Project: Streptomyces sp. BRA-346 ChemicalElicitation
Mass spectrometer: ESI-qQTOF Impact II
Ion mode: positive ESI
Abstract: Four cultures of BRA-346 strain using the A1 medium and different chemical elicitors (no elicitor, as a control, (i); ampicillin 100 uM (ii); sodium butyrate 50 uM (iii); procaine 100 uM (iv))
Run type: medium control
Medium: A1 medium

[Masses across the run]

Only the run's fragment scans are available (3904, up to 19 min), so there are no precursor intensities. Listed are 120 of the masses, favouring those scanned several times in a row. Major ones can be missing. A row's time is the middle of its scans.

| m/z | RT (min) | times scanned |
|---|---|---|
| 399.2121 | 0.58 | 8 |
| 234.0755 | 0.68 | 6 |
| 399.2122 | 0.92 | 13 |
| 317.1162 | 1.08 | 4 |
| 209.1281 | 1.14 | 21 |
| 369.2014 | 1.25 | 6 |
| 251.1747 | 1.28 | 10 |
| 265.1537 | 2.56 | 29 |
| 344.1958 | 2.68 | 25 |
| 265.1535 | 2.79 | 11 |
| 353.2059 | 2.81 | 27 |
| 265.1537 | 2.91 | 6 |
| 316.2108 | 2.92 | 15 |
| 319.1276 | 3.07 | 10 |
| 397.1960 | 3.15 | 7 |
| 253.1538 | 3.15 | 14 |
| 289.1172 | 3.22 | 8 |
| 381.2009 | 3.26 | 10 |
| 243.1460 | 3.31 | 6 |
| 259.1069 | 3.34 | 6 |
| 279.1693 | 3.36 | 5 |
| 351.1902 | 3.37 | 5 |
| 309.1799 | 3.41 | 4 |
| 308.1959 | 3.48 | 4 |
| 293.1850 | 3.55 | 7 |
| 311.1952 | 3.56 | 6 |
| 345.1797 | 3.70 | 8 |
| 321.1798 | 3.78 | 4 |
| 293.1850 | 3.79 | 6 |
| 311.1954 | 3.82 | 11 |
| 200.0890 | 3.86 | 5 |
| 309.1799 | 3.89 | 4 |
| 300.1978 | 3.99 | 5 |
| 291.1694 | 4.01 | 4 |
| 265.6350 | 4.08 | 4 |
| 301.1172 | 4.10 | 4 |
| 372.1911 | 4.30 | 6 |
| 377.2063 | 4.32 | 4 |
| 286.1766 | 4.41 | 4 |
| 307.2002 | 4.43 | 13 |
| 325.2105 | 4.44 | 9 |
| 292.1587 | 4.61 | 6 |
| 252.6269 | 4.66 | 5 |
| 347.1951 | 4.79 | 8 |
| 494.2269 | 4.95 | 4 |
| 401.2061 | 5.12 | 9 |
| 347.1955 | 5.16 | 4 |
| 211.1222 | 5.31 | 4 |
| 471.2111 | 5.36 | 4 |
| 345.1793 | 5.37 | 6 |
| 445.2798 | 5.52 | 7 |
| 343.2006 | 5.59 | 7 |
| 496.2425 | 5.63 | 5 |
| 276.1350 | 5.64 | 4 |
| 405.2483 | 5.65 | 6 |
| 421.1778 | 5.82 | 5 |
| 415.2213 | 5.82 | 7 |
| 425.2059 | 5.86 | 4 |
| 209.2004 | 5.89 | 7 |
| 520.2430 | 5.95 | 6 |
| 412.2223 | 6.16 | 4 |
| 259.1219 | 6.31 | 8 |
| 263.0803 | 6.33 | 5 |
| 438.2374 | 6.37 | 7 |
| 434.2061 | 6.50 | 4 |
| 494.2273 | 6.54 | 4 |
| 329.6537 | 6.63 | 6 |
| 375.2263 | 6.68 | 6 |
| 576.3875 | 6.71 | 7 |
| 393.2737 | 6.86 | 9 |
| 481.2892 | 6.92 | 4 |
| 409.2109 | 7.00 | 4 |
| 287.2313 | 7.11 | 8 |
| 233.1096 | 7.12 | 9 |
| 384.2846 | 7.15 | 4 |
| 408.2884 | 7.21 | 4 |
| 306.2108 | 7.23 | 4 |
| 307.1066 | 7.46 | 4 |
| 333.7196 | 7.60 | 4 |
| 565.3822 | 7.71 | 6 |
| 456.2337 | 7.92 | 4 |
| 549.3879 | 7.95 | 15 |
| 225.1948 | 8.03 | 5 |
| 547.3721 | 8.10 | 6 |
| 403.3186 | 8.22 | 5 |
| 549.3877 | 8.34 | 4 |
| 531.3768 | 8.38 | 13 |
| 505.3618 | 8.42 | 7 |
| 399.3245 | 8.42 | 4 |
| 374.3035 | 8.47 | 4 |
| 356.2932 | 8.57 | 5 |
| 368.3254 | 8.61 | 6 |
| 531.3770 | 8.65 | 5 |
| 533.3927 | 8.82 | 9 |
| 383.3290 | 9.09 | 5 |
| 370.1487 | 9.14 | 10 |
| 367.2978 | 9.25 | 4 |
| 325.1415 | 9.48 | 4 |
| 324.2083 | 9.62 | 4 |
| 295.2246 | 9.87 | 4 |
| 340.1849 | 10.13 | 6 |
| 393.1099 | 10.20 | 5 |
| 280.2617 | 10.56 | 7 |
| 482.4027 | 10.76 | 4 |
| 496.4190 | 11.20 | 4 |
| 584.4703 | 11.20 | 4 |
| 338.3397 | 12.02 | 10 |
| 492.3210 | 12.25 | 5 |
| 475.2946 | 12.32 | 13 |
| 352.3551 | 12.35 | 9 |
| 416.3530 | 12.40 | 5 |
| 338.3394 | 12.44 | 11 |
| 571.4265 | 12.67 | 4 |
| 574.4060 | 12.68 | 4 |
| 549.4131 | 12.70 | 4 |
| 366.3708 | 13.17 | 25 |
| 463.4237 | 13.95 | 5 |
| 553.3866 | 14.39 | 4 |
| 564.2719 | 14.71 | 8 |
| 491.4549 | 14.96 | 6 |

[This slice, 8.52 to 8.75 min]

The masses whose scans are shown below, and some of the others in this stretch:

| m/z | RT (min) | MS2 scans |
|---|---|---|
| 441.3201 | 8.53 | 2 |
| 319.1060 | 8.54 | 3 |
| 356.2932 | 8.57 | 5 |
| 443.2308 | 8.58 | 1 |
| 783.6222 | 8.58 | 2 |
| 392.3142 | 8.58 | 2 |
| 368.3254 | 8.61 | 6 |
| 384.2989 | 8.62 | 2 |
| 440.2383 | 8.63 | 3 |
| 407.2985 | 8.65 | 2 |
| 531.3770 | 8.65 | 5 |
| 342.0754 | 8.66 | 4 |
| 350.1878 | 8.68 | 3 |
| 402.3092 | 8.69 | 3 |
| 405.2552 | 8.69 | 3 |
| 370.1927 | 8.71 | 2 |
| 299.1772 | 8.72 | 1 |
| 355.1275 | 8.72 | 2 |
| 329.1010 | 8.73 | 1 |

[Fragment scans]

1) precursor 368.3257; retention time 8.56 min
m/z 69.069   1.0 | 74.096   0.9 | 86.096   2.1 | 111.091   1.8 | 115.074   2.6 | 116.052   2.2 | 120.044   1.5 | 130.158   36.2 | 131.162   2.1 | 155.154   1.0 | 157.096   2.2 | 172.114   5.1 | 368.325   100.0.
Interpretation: Ranked ion formulas (unconfirmed): C21H42N3O2+, score 0.51. If right, neutral C21H41N3O2, [M+H]+. If C21H42N3O2+: fragments: 157.096 C7H13N2O2+, 130.158 C8H20N+, 115.074 C6H11O2+, 111.091 C6H11N2+, 86.096 C5H12N+.

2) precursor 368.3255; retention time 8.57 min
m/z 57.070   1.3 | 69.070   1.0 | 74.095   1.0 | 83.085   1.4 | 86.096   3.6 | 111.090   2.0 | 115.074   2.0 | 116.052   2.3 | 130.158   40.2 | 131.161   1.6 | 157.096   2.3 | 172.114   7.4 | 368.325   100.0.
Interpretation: By mass alone: 130.158 C8H20N+, 86.096 C5H12N+. Ranked ion formulas (unconfirmed): C21H42N3O2+, score 0.43.

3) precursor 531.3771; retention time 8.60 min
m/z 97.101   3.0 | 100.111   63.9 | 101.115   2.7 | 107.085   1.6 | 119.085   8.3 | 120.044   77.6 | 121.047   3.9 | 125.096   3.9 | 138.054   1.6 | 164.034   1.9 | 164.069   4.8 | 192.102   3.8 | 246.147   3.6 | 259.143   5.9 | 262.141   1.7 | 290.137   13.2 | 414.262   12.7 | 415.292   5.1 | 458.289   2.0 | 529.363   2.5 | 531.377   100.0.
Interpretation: C31H51N2O5+; most likely C31H50N2O5 as [M+H]+. No structure assigned. Estimated probability 0.81.
Peak assignments:
m/z 531.377 C31H51N2O5+ precursor
m/z 415.292 C25H39N2O3+ (loss of C6H12O2)
m/z 414.262 C25H36NO4+ (loss of C6H15NO)
m/z 290.137 C16H20NO4+
m/z 259.143 C15H19N2O2+
m/z 246.147 C15H20NO2+
m/z 192.102 C11H14NO2+
m/z 164.069 C9H10NO2+
m/z 125.096 C8H13O+
m/z 119.085 C9H11+
m/z 100.111 C6H14N+

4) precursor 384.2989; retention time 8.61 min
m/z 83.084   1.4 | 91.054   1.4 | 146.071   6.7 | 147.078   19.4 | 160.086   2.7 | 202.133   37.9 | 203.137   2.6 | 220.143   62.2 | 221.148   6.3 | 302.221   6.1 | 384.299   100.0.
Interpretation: Ion formula probably C24H38N3O+. This ion alone may not settle the call. Estimated probability 0.72.
Peak assignments:
m/z 384.299 C24H38N3O+ precursor
m/z 302.221 C18H28N3O+ (loss of C6H10)
m/z 220.143 C12H18N3O+ (loss of C12H20)
m/z 202.133 C12H16N3+ (loss of C12H22O)
m/z 160.086 C9H10N3+
m/z 146.071 C8H8N3+

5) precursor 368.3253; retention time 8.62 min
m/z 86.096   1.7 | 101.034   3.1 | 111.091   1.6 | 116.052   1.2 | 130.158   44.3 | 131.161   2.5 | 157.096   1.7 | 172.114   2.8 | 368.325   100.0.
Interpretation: Ranked ion formulas (unconfirmed): C21H42N3O2+, score 0.57. If right, neutral C21H41N3O2, [M+H]+. If C21H42N3O2+: fragments: 130.158 C8H20N+, 101.034 C3H5N2O2+.

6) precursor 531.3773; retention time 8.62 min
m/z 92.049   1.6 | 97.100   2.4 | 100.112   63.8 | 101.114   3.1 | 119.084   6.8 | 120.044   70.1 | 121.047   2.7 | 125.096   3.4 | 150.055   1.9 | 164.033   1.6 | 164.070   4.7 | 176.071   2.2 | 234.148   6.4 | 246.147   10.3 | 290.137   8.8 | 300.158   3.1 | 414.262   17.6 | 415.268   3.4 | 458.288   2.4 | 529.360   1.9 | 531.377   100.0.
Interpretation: C31H51N2O5+; most likely C31H50N2O5 as [M+H]+. No structure assigned. Estimated probability 0.82.
Peak assignments:
m/z 531.377 C31H51N2O5+ precursor
m/z 414.262 C25H36NO4+ (loss of C6H15NO)
m/z 300.158 C18H22NO3+
m/z 290.137 C16H20NO4+
m/z 246.147 C15H20NO2+
m/z 234.148 C14H20NO2+
m/z 164.070 C9H10NO2+
m/z 125.096 C8H13O+
m/z 119.084 C9H11+
m/z 100.112 C6H14N+

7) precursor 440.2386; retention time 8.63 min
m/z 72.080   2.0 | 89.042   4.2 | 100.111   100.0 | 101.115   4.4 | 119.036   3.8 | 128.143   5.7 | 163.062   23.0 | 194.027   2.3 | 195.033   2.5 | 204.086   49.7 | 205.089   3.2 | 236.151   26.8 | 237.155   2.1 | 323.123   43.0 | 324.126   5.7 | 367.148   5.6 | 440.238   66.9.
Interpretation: By mass alone: 128.143 C8H18N+, 100.111 C6H14N+.

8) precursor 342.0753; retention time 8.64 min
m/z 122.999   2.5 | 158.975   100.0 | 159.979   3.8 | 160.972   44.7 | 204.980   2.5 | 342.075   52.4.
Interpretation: Putatively Propiconazole (C15H17Cl2N3O2, [M+H]+): CCCC1COC(Cn2cncn2)(c2ccc(Cl)cc2Cl)O1.
Peak assignments:
m/z 342.075 C15H18Cl2N3O2+ precursor
m/z 204.980 C8H7Cl2O2+ (loss of C7H11N3)
m/z 158.975 C7H5Cl2+ (loss of C8H13N3O2)
m/z 122.999 C7H4Cl+

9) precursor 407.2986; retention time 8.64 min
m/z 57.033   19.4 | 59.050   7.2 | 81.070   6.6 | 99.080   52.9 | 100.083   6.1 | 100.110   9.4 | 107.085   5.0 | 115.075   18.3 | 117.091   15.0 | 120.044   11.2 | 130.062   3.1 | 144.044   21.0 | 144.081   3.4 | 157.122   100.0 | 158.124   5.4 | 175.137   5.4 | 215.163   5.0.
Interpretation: C21H43O7+; most likely C21H42O7 as [M+H]+. No structure assigned. Estimated probability 0.92. Likely class: Organooxygen compounds.
Possible structures (probability):
27% C=CCOCC(C)OCC(C)OCC(C)OCC(C)OCC(C)OCC(C)O as [M+H]+
4% PPG (7), CC(O)COC(C)COC(C)COC(C)COC(C)COC(C)COC(C)CO as [M+H-H2O]+
69% something else
Peak assignments:
m/z 215.163 C12H23O3+ (loss of C9H20O4)
m/z 157.122 C9H17O2+
m/z 117.091 C6H13O2+
m/z 115.075 C6H11O2+
m/z 107.085 C8H11+
m/z 99.080 C6H11O+
m/z 81.070 C6H9+
m/z 59.050 C3H7O+
m/z 57.033 C3H5O+

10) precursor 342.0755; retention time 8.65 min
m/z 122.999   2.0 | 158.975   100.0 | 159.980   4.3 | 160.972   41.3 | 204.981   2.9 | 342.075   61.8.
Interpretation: C15H17Cl2N3O2, seen as [M+H]+. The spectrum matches Propiconazole, CCCC1COC(Cn2cncn2)(c2ccc(Cl)cc2Cl)O1 (MSI level 2).
Peak assignments:
m/z 342.075 C15H18Cl2N3O2+ precursor
m/z 204.981 C8H7Cl2O2+ (loss of C7H11N3)
m/z 158.975 C7H5Cl2+ (loss of C8H13N3O2)
m/z 122.999 C7H4Cl+

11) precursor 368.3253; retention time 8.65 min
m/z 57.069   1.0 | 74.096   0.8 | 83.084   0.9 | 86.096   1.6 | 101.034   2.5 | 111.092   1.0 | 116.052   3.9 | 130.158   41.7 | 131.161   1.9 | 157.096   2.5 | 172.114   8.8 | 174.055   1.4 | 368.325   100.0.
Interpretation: By mass alone: 130.158 C8H20N+, 101.034 C3H5N2O2+. Ranked ion formulas (unconfirmed): C21H42N3O2+, score 0.35.

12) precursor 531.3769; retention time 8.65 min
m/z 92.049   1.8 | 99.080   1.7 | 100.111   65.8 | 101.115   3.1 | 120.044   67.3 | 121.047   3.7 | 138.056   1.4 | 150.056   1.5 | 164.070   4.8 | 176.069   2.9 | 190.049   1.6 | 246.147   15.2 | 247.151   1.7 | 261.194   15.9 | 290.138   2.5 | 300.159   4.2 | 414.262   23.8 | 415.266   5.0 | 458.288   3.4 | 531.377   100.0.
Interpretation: C31H51N2O5+; most likely C31H50N2O5 as [M+H]+. No structure assigned. Estimated probability 0.82.
Peak assignments:
m/z 531.377 C31H51N2O5+ precursor
m/z 458.288 C27H40NO5+ (loss of C4H11N)
m/z 414.262 C25H36NO4+ (loss of C6H15NO)
m/z 300.159 C18H22NO3+
m/z 261.194 C16H25N2O+
m/z 246.147 C15H20NO2+
m/z 176.069 C10H10NO2+
m/z 164.070 C9H10NO2+
m/z 100.111 C6H14N+

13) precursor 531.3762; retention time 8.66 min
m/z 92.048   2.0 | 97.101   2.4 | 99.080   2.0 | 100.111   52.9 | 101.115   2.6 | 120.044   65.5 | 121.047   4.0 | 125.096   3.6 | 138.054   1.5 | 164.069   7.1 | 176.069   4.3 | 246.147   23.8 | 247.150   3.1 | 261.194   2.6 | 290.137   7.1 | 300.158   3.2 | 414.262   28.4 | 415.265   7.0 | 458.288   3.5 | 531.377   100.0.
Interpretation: C31H51N2O5+; most likely C31H50N2O5 as [M+H]+. No structure assigned. Estimated probability 0.82.
Peak assignments:
m/z 531.377 C31H51N2O5+ precursor
m/z 458.288 C27H40NO5+ (loss of C4H11N)
m/z 414.262 C25H36NO4+ (loss of C6H15NO)
m/z 300.158 C18H22NO3+
m/z 290.137 C16H20NO4+
m/z 246.147 C15H20NO2+
m/z 176.069 C10H10NO2+
m/z 164.069 C9H10NO2+
m/z 125.096 C8H13O+
m/z 100.111 C6H14N+

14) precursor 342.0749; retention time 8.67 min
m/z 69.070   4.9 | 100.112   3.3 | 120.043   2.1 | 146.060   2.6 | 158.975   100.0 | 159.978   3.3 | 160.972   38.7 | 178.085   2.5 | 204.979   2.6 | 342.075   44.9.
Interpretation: Level 2: Propiconazole | C15H17Cl2N3O2 | [M+H]+ | CCCC1COC(Cn2cncn2)(c2ccc(Cl)cc2Cl)O1.
Peak assignments:
m/z 342.075 C15H18Cl2N3O2+ precursor
m/z 158.975 C7H5Cl2+ (loss of C8H13N3O2)

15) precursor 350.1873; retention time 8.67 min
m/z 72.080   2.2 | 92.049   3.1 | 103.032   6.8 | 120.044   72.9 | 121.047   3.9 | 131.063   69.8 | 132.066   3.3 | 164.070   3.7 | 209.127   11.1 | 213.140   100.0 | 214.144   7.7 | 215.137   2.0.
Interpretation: Ranked ion formulas (unconfirmed): C18H28N3O2S+, score 0.36.

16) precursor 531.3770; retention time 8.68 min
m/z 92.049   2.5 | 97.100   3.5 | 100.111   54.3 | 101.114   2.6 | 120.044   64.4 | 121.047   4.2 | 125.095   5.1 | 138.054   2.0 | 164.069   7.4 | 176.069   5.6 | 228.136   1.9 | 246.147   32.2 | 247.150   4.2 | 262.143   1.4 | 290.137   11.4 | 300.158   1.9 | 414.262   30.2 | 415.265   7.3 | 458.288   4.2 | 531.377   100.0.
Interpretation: C31H51N2O5+; most likely C31H50N2O5 as [M+H]+. No structure assigned. Estimated probability 0.82. Likely class: Benzene and substituted derivatives.
Peak assignments:
m/z 531.377 C31H51N2O5+ precursor
m/z 458.288 C27H40NO5+ (loss of C4H11N)
m/z 414.262 C25H36NO4+ (loss of C6H15NO)
m/z 290.137 C16H20NO4+
m/z 246.147 C15H20NO2+
m/z 176.069 C10H10NO2+
m/z 164.069 C9H10NO2+
m/z 125.095 C8H13O+
m/z 100.111 C6H14N+
m/z 97.100 C7H13+

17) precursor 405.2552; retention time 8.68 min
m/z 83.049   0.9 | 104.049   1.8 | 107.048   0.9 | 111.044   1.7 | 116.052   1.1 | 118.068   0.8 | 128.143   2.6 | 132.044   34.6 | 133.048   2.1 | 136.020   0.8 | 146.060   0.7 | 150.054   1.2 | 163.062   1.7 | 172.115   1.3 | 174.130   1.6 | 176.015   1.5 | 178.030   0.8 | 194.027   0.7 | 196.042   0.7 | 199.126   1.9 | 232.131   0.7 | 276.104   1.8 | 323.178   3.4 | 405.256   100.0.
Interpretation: Ion formula probably C23H37N2O2S+. Estimated probability 0.59.
Peak assignments:
m/z 405.256 C23H37N2O2S+ precursor
m/z 323.178 C17H27N2O2S+ (loss of C6H10)
m/z 276.104 C15H18NO2S+ (loss of C8H19N)
m/z 199.126 C10H19N2S+
m/z 176.015 C9H6NOS+
m/z 174.130 C9H20NS+
m/z 132.044 C8H6NO+
m/z 128.143 C8H18N+
m/z 111.044 C6H7O2+
m/z 104.049 C7H6N+

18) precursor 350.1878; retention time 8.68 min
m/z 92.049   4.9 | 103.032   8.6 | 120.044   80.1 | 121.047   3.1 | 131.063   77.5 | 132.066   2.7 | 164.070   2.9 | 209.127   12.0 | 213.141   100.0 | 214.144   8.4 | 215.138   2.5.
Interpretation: Ranked ion formulas (unconfirmed): C18H28N3O2S+, score 0.36.

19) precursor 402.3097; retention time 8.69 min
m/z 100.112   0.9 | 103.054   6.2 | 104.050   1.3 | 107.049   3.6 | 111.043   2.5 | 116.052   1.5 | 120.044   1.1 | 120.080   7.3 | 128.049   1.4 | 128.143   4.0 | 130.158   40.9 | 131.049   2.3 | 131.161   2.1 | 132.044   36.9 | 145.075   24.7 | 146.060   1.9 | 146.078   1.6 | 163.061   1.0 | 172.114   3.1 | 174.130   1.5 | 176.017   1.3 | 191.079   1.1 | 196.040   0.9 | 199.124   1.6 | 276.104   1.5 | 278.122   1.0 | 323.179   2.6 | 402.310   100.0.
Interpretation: Ion formula probably C24H40N3O2+. This scan alone may not settle the call. Estimated probability 0.75.
Peak assignments:
m/z 402.310 C24H40N3O2+ precursor
m/z 146.060 C9H8NO+
m/z 145.075 C9H9N2+
m/z 132.044 C8H6NO+
m/z 131.049 C9H7O+
m/z 130.158 C8H20N+
m/z 128.143 C8H18N+
m/z 120.080 C8H10N+
m/z 111.043 C6H7O2+
m/z 107.049 C7H7O+
m/z 103.054 C8H7+

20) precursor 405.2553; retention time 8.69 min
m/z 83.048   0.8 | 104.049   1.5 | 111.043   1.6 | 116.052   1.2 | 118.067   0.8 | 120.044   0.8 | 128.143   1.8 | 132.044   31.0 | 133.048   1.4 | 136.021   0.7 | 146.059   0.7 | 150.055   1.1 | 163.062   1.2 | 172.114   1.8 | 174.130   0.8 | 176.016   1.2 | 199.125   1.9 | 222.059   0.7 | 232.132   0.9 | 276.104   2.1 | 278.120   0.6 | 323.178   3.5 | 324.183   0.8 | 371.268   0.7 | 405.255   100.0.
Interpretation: Ion formula probably C23H37N2O2S+. Estimated probability 0.59.
Peak assignments:
m/z 405.255 C23H37N2O2S+ precursor
m/z 323.178 C17H27N2O2S+ (loss of C6H10)
m/z 276.104 C15H18NO2S+ (loss of C8H19N)
m/z 199.125 C10H19N2S+
m/z 172.114 C9H18NS+
m/z 132.044 C8H6NO+
m/z 128.143 C8H18N+
m/z 111.043 C6H7O2+
m/z 104.049 C7H6N+

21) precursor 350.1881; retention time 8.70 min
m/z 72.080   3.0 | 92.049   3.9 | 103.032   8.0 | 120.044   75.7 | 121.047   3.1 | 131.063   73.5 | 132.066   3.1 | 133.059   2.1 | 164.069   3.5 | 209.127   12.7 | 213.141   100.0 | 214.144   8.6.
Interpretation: Ranked ion formulas (unconfirmed): C18H28N3O2S+, score 0.32.

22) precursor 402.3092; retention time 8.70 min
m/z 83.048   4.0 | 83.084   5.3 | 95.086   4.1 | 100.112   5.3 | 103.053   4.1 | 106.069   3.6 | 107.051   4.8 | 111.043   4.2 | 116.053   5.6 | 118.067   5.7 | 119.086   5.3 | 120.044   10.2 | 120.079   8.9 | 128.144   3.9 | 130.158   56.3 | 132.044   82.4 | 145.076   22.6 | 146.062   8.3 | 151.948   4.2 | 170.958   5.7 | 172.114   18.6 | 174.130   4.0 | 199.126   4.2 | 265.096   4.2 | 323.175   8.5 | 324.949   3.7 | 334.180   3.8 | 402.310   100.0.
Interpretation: Ion formula probably C24H40N3O2+. This scan alone may not settle the call. Estimated probability 0.75.
Peak assignments:
m/z 402.310 C24H40N3O2+ precursor
m/z 145.076 C9H9N2+
m/z 132.044 C8H6NO+
m/z 130.158 C8H20N+
m/z 120.079 C8H10N+
m/z 119.086 C9H11+
m/z 111.043 C6H7O2+
m/z 103.053 C8H7+
m/z 100.112 C6H14N+
m/z 95.086 C7H11+
m/z 83.084 C6H11+

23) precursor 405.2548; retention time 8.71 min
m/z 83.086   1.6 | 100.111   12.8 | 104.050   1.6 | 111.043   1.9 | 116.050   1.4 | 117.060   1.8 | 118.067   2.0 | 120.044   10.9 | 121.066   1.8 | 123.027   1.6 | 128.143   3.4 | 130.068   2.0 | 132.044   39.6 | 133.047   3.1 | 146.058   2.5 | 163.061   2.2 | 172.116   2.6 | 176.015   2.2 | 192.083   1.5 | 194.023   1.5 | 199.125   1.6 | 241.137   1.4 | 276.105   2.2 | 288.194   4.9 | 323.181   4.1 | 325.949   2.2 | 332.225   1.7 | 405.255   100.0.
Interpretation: Ion formula probably C23H37N2O2S+. Estimated probability 0.59.
Peak assignments:
m/z 405.255 C23H37N2O2S+ precursor
m/z 323.181 C22H27S+
m/z 288.194 C18H26NO2+ (loss of C5H11NS)
m/z 276.105 C15H18NO2S+ (loss of C8H19N)
m/z 199.125 C10H19N2S+
m/z 176.015 C9H6NOS+
m/z 172.116 C9H18NS+
m/z 146.058 C9H8NO+
m/z 132.044 C8H6NO+
m/z 130.068 C6H12NS+
m/z 128.143 C8H18N+
m/z 118.067 C5H12NS+
m/z 111.043 C6H7O2+
m/z 100.111 C6H14N+

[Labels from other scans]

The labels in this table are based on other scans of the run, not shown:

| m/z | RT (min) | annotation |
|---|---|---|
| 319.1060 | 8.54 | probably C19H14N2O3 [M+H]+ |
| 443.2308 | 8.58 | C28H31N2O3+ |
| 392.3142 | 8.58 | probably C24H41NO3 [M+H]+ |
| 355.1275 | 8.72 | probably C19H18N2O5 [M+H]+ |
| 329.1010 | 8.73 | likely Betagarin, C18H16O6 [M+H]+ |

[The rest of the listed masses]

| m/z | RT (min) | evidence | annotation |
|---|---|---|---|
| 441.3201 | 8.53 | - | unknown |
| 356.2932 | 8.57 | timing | probably [M+H-2H2O]+ of the molecule that gives 392.3142 (C24H41NO3) |
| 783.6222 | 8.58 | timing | probably [2M+H]+ of the molecule that gives 392.3142 (C24H41NO3) |
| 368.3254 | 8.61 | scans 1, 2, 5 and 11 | unknown |
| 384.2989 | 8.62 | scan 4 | tentatively C24H38N3O+ |
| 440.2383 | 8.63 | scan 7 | unknown |
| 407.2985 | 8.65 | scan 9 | probably C21H42O7 [M+H]+ |
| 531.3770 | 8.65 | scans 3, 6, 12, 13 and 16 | probably C31H50N2O5 [M+H]+ |
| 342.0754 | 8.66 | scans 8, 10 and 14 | putatively Propiconazole, C15H17Cl2N3O2 [M+H]+ |
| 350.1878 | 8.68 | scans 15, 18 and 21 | unknown |
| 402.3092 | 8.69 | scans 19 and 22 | tentatively C24H40N3O2+ |
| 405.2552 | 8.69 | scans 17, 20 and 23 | tentatively C23H37N2O2S+ |
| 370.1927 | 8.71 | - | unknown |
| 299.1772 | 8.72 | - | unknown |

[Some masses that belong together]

- At 8.58 min, 3 masses probably come from one molecule, C24H41NO3: 392.3142 [M+H]+, 356.2932 [M+H-2H2O]+ and 783.6222 [2M+H]+.